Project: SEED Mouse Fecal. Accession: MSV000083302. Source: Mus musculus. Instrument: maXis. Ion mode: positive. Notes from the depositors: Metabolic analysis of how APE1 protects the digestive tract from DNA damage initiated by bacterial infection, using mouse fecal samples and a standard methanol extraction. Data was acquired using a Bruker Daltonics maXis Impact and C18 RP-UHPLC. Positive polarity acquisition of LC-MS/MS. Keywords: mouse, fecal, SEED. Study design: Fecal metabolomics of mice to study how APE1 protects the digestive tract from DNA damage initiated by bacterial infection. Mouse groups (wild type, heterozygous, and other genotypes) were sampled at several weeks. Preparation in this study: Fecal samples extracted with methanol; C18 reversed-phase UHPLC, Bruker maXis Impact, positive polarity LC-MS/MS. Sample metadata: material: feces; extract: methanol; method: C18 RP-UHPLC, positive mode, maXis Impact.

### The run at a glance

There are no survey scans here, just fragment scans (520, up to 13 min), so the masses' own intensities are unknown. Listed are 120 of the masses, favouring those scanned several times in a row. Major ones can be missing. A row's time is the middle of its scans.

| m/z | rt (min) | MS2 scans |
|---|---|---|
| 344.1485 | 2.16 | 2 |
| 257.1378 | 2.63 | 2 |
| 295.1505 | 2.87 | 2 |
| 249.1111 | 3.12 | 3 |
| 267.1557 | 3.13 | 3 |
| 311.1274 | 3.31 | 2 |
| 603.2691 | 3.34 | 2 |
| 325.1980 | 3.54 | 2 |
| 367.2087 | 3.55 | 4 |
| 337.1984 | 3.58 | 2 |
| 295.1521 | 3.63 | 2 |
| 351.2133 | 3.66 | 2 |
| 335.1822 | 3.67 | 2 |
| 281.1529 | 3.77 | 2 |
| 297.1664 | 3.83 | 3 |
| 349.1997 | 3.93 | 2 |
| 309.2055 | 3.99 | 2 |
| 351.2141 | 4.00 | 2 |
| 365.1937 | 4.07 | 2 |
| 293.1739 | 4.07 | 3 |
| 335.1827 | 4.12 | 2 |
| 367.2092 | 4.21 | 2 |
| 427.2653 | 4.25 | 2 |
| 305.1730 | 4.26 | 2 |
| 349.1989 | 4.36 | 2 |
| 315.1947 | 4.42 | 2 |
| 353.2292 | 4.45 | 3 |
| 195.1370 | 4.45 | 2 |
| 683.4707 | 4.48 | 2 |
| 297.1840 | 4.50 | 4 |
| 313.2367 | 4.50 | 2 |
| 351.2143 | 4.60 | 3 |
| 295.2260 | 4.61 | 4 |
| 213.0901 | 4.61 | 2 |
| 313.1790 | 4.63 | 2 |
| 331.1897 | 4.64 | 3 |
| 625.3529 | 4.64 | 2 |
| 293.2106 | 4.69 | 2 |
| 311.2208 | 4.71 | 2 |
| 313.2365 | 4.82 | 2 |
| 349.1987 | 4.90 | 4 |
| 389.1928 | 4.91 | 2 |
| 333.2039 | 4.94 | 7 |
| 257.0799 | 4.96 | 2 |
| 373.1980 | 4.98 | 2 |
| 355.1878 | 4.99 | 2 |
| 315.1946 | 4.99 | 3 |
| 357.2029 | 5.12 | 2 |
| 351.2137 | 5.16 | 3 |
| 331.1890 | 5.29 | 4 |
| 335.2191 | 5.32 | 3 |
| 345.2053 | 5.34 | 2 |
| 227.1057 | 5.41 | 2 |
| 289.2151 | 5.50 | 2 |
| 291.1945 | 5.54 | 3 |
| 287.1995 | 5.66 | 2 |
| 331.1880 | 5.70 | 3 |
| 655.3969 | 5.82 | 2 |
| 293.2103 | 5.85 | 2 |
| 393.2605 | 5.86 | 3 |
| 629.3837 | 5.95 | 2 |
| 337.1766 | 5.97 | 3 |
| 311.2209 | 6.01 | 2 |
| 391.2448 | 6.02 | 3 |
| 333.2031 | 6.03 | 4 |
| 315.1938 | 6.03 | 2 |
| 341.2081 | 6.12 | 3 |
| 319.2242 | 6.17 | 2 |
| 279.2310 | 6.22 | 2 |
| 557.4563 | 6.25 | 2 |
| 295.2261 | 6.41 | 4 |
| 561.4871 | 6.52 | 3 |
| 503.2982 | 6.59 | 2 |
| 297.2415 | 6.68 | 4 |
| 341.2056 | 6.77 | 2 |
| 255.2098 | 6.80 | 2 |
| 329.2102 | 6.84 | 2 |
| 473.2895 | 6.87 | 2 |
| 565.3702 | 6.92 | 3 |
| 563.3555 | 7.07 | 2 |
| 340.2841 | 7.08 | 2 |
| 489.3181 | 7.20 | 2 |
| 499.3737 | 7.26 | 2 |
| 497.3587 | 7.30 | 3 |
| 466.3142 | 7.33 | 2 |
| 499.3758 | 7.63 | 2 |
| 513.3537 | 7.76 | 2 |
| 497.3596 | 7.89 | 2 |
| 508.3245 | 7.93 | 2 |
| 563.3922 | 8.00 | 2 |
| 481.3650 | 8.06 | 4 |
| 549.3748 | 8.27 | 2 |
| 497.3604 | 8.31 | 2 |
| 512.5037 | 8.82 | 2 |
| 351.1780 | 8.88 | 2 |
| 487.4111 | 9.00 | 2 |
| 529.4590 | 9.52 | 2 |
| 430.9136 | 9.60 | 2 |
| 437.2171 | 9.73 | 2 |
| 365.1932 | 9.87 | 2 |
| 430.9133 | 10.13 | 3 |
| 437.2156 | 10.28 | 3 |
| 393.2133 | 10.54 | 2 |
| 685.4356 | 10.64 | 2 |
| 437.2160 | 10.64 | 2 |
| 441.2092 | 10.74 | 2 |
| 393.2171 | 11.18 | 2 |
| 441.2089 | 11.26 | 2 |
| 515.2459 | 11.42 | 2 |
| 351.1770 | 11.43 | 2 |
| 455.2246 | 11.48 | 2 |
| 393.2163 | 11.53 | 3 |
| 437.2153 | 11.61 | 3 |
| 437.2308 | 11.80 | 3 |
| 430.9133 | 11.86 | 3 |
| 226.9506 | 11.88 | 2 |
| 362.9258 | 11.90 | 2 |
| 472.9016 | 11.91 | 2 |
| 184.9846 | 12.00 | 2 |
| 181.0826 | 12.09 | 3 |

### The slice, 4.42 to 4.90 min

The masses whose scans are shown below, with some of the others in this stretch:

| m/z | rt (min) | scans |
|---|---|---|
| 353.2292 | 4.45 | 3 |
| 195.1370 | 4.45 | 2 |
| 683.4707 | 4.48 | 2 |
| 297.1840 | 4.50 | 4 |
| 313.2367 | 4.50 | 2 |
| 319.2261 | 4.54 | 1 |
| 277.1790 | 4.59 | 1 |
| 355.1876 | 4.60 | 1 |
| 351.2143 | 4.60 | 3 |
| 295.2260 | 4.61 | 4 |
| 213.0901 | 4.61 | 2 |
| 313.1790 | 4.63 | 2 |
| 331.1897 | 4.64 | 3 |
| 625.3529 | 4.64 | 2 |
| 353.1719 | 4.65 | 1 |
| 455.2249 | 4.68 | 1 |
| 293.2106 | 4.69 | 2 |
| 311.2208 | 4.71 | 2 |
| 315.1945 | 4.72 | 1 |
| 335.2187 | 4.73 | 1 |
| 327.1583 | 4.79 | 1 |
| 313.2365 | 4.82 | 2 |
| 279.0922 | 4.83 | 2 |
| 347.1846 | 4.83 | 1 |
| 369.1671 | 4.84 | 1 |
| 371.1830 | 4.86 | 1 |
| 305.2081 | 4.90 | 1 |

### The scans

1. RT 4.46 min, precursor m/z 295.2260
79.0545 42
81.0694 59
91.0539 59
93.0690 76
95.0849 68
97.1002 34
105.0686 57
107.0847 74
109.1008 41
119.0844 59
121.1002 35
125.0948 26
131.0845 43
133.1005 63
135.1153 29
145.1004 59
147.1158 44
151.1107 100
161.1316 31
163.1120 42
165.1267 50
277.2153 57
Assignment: Losses from the precursor: H2O to 277.2153. Tentatively the lipid FA 18:3;O (C18H30O3, [M+H]+). Confidence 0.53.

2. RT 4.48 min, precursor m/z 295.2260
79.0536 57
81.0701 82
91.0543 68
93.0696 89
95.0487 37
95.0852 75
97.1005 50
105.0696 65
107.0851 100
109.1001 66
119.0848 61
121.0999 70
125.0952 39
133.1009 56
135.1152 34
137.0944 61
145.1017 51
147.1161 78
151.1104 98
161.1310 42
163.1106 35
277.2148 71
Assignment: Losses from the precursor: H2O to 277.2148. Tentatively the lipid FA 18:3;O (C18H30O3, [M+H]+). Confidence 0.52.

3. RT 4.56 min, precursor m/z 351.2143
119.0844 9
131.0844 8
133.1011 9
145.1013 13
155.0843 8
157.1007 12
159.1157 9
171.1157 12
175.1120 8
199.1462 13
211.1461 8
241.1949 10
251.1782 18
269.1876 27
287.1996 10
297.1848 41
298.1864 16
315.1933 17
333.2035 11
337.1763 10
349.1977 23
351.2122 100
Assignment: Losses from the precursor: H2O to 333.2035, 2 H2O to 315.1933. By mass alone: 171.1157 C13H15+, 159.1157 C12H15+, 157.1007 C12H13+, 155.0843 C12H11+, 119.0844 C9H11+.

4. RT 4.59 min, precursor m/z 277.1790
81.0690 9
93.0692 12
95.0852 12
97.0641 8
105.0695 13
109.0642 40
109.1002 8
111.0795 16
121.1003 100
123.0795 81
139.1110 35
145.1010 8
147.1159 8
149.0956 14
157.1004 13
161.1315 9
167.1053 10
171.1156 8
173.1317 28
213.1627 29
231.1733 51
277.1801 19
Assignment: Losses from the precursor: CH2O2 to 231.1733, CH2O2 + H2O to 213.1627. Tentatively 13-Keto-8(14)-Podocarpen-18-oic acid, CC1(C(=O)O)CCCC2(C)C3CCC(=O)C=C3CCC12 (C17H24O3, [M+H]+). Confidence 0.61.
Chance of each structure for C17H24O3 [M+H]+: 13-Keto-8(14)-Podocarpen-18-oic acid, CC1(C(=O)O)CCCC2(C)C3CCC(=O)C=C3CCC12: 61%; CC1(C(=O)O)CCC2C(CCC3=CC(=O)CCC32C)C1: 4%; CC(C)=C1CC(C)(C(=O)O)C23CCCC12CC(=O)CC3: 3%; none of these: 32%

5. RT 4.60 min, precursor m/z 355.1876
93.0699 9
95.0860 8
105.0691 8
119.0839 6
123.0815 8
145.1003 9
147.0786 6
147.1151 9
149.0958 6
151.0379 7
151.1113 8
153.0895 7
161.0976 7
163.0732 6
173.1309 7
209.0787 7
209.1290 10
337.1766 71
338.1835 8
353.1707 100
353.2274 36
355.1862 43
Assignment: Losses from the precursor: H2O to 337.1766, C6H10O4 to 209.1290. Tentative composition C20H28NaO4+.

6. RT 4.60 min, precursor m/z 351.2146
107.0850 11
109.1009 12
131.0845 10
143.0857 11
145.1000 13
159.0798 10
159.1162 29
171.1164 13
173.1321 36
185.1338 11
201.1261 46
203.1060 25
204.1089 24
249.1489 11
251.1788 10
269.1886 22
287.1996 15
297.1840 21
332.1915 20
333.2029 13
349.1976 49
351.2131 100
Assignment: Losses from the precursor: H2O to 333.2029. Tentative composition C20H31O5+. Confidence 0.54.

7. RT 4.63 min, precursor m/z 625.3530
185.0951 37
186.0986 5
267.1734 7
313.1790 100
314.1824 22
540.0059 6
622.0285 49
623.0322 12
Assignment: Tentative composition C40H49O6+. Confidence 0.74.

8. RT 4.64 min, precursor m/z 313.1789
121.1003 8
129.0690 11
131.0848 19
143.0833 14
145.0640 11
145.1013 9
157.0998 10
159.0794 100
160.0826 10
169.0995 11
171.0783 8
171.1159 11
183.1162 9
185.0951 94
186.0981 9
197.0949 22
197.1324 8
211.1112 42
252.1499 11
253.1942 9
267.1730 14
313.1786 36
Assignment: Composition C20H25O3+; not identified further. Confidence 1.00.

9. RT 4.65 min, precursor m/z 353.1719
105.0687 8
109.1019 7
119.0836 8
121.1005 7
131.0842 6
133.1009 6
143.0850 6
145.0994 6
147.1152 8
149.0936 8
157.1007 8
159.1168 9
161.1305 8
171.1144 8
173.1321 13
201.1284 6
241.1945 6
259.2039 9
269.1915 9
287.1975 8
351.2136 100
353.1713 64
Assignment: Composition C20H26NaO4+; not identified further. This ion alone may not settle the call.

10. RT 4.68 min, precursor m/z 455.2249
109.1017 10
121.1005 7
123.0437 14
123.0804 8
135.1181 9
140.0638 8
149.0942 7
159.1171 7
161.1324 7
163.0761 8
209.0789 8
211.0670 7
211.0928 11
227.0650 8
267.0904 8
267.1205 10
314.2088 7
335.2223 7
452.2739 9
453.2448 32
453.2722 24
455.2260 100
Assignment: Unassigned.

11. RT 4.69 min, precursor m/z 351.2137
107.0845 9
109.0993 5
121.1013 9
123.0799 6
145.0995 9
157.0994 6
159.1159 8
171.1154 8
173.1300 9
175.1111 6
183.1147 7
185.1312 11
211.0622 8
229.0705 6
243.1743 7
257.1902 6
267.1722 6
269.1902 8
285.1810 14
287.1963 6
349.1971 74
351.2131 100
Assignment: Tentative composition C20H31O5+. This scan alone may not settle the call.

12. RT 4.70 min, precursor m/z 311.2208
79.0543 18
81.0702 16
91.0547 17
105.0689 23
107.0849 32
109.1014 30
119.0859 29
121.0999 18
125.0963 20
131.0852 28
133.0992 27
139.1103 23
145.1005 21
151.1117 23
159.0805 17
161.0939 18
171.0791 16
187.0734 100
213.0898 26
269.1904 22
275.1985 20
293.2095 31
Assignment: Losses from the precursor: H2O to 293.2095, 2 H2O to 275.1985. Composition C18H31O4+; not identified further. Confidence 0.99.

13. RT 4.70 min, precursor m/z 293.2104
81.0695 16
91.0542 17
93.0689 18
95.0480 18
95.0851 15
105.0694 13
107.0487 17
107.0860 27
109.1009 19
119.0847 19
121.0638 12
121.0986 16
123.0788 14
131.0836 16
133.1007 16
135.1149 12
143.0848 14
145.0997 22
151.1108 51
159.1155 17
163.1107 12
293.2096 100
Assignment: Composition C18H29O3+; not identified further. Confidence 1.00.

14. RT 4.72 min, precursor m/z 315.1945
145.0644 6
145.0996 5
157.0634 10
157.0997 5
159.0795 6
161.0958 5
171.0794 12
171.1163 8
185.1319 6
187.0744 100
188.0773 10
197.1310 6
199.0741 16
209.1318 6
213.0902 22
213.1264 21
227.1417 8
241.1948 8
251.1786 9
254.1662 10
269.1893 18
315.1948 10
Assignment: Composition C20H27O3+; not identified further. Confidence 0.99.

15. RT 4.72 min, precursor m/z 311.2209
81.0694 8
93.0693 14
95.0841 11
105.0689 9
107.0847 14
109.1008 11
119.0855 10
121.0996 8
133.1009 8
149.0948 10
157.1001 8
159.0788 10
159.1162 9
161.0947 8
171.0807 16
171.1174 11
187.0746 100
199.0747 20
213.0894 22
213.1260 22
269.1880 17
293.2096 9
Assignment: Tentative composition C18H31O4+. Much of the strong signal is not assigned to this ion.

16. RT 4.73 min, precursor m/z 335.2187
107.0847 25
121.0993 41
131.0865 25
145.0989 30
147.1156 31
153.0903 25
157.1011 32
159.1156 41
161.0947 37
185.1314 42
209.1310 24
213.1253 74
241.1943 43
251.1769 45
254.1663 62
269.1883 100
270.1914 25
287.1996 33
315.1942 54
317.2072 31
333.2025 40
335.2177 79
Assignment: Losses from the precursor: H2O to 317.2072. By mass alone: 159.1156 C12H15+, 153.0903 C9H13O2+, 147.1156 C11H15+, 107.0847 C8H11+.

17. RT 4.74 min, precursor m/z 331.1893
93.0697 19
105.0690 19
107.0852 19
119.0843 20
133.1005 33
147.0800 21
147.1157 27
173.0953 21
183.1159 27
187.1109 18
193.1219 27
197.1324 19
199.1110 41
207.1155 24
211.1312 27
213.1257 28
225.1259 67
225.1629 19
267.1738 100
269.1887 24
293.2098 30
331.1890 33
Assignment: Losses from the precursor: CH2O2 + H2O to 267.1738. Ion C20H27O4+, likely [M+H]+ of C20H26O4; structure open. Confidence 0.86.
Chance of each structure for C20H26O4 [M+H]+: CC(C)c1ccc2c(c1)C(=O)CC1C(C)(C(=O)O)CCC(O)C21C: 8%; Momilactone B, C=CC1(C)CCC2C(=CC3OC(=O)C4(C)C3C23CCC4(O)OC3)C1: 6%; C=C1C(=O)C23CCC1CC2C12CCCC(C)(COC1=O)C2CC3O: 6%; none of these: 80%

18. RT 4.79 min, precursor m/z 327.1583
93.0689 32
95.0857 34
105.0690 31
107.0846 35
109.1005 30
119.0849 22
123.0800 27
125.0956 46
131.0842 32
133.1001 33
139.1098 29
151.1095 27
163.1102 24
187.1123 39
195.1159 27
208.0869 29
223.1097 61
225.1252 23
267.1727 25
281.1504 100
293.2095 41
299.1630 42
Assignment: Losses from the precursor: CO to 299.1630, C5H8O4 to 195.1159. Composition C20H23O4+; not identified further. Confidence 0.99.

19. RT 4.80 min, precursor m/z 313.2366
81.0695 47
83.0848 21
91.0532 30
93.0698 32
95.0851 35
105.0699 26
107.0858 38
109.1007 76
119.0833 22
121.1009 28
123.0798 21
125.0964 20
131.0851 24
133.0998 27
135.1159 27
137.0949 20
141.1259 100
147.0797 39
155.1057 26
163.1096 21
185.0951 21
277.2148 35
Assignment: Losses from the precursor: 2 H2O to 277.2148. Tentative composition C18H33O4+. This ion alone may not settle the call. Confidence 0.86.

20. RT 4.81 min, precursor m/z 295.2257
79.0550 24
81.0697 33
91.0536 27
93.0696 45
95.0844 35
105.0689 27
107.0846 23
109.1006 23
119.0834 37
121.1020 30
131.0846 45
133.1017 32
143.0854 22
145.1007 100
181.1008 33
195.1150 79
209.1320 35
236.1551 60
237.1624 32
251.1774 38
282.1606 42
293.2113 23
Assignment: Composition C18H31O3+; not identified further. This ion alone may not settle the call.

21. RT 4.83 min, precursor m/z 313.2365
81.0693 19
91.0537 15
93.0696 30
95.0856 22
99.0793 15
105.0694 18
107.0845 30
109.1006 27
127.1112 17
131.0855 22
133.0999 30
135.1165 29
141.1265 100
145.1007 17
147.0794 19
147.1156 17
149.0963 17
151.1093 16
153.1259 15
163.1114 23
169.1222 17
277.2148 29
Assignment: Composition C18H33O4+; not identified further. Confidence 1.00.

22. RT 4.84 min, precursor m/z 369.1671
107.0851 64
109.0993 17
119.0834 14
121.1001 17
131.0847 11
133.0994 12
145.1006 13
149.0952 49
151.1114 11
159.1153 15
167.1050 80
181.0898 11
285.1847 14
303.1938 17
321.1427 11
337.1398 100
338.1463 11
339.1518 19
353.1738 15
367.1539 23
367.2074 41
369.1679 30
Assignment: Losses from the precursor: CH4O to 337.1398. Ion C20H26NaO5+, likely [M+Na]+ of C20H26O5; structure open. This ion alone may not settle the call. Confidence 0.88.

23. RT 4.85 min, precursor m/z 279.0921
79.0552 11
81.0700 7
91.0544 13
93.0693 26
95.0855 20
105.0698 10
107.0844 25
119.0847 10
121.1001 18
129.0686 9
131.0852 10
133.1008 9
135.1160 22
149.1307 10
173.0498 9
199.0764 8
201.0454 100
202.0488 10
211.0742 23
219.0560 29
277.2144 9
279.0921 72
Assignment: Losses from the precursor: C6H6 to 201.0454. Tentatively Triphenylphosphine oxide, O=P(c1ccccc1)(c1ccccc1)c1ccccc1 (C18H15OP, [M+H]+).

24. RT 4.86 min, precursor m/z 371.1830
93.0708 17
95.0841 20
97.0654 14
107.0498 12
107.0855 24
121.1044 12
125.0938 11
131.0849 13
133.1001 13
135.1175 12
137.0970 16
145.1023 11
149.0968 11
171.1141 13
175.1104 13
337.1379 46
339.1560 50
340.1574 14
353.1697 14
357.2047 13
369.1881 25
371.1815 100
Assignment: Losses from the precursor: CH4O to 339.1560. By mass alone: 131.0849 C10H11+, 107.0855 C8H11+.

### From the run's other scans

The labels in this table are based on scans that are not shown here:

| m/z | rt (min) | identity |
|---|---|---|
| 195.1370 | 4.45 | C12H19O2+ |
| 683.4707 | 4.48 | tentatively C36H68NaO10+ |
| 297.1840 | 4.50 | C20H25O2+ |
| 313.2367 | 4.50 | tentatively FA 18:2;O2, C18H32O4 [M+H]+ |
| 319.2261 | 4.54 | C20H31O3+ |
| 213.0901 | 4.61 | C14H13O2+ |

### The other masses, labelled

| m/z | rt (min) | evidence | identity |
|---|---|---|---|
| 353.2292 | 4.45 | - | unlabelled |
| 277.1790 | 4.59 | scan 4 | tentatively 13-Keto-8(14)-Podocarpen-18-oic acid, C17H24O3 [M+H]+ |
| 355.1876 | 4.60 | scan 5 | tentatively C20H28NaO4+ |
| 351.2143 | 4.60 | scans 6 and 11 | tentatively C20H31O5+ |
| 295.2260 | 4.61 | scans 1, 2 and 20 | tentatively FA 18:3;O, C18H30O3 [M+H]+ |
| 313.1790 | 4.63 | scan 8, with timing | probably [M+H-H2O]+ of the molecule that gives 331.1897 (C20H26O4) |
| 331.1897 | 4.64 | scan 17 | probably C20H26O4 [M+H]+ |
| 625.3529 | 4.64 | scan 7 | tentatively C40H49O6+ |
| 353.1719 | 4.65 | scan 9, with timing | probably [M+Na]+ of the molecule that gives 331.1897 (C20H26O4) |
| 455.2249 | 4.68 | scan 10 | unlabelled |
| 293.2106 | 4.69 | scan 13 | C18H29O3+ |
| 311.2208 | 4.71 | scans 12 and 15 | C18H31O4+ |
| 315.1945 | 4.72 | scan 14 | C20H27O3+ |
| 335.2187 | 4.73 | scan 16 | unlabelled |
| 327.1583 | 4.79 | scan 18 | C20H23O4+ |
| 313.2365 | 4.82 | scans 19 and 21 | tentatively C18H33O4+ |
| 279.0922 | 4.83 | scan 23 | tentatively Triphenylphosphine oxide, C18H15OP [M+H]+, usually a lab contaminant |
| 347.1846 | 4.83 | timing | probably [M+H]+ of the molecule that gives 369.1671 (C20H26O5) |
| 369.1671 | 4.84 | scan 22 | probably C20H26O5 [M+Na]+ |
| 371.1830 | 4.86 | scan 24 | unlabelled |
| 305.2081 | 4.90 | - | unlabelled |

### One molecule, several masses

- At 4.64 min, 3 masses probably come from one molecule, C20H26O4: 331.1897 [M+H]+, 353.1719 [M+Na]+ and 313.1790 [M+H-H2O]+.
- At 4.84 min, 2 masses probably come from one molecule, C20H26O5: 369.1671 [M+Na]+ and 347.1846 [M+H]+.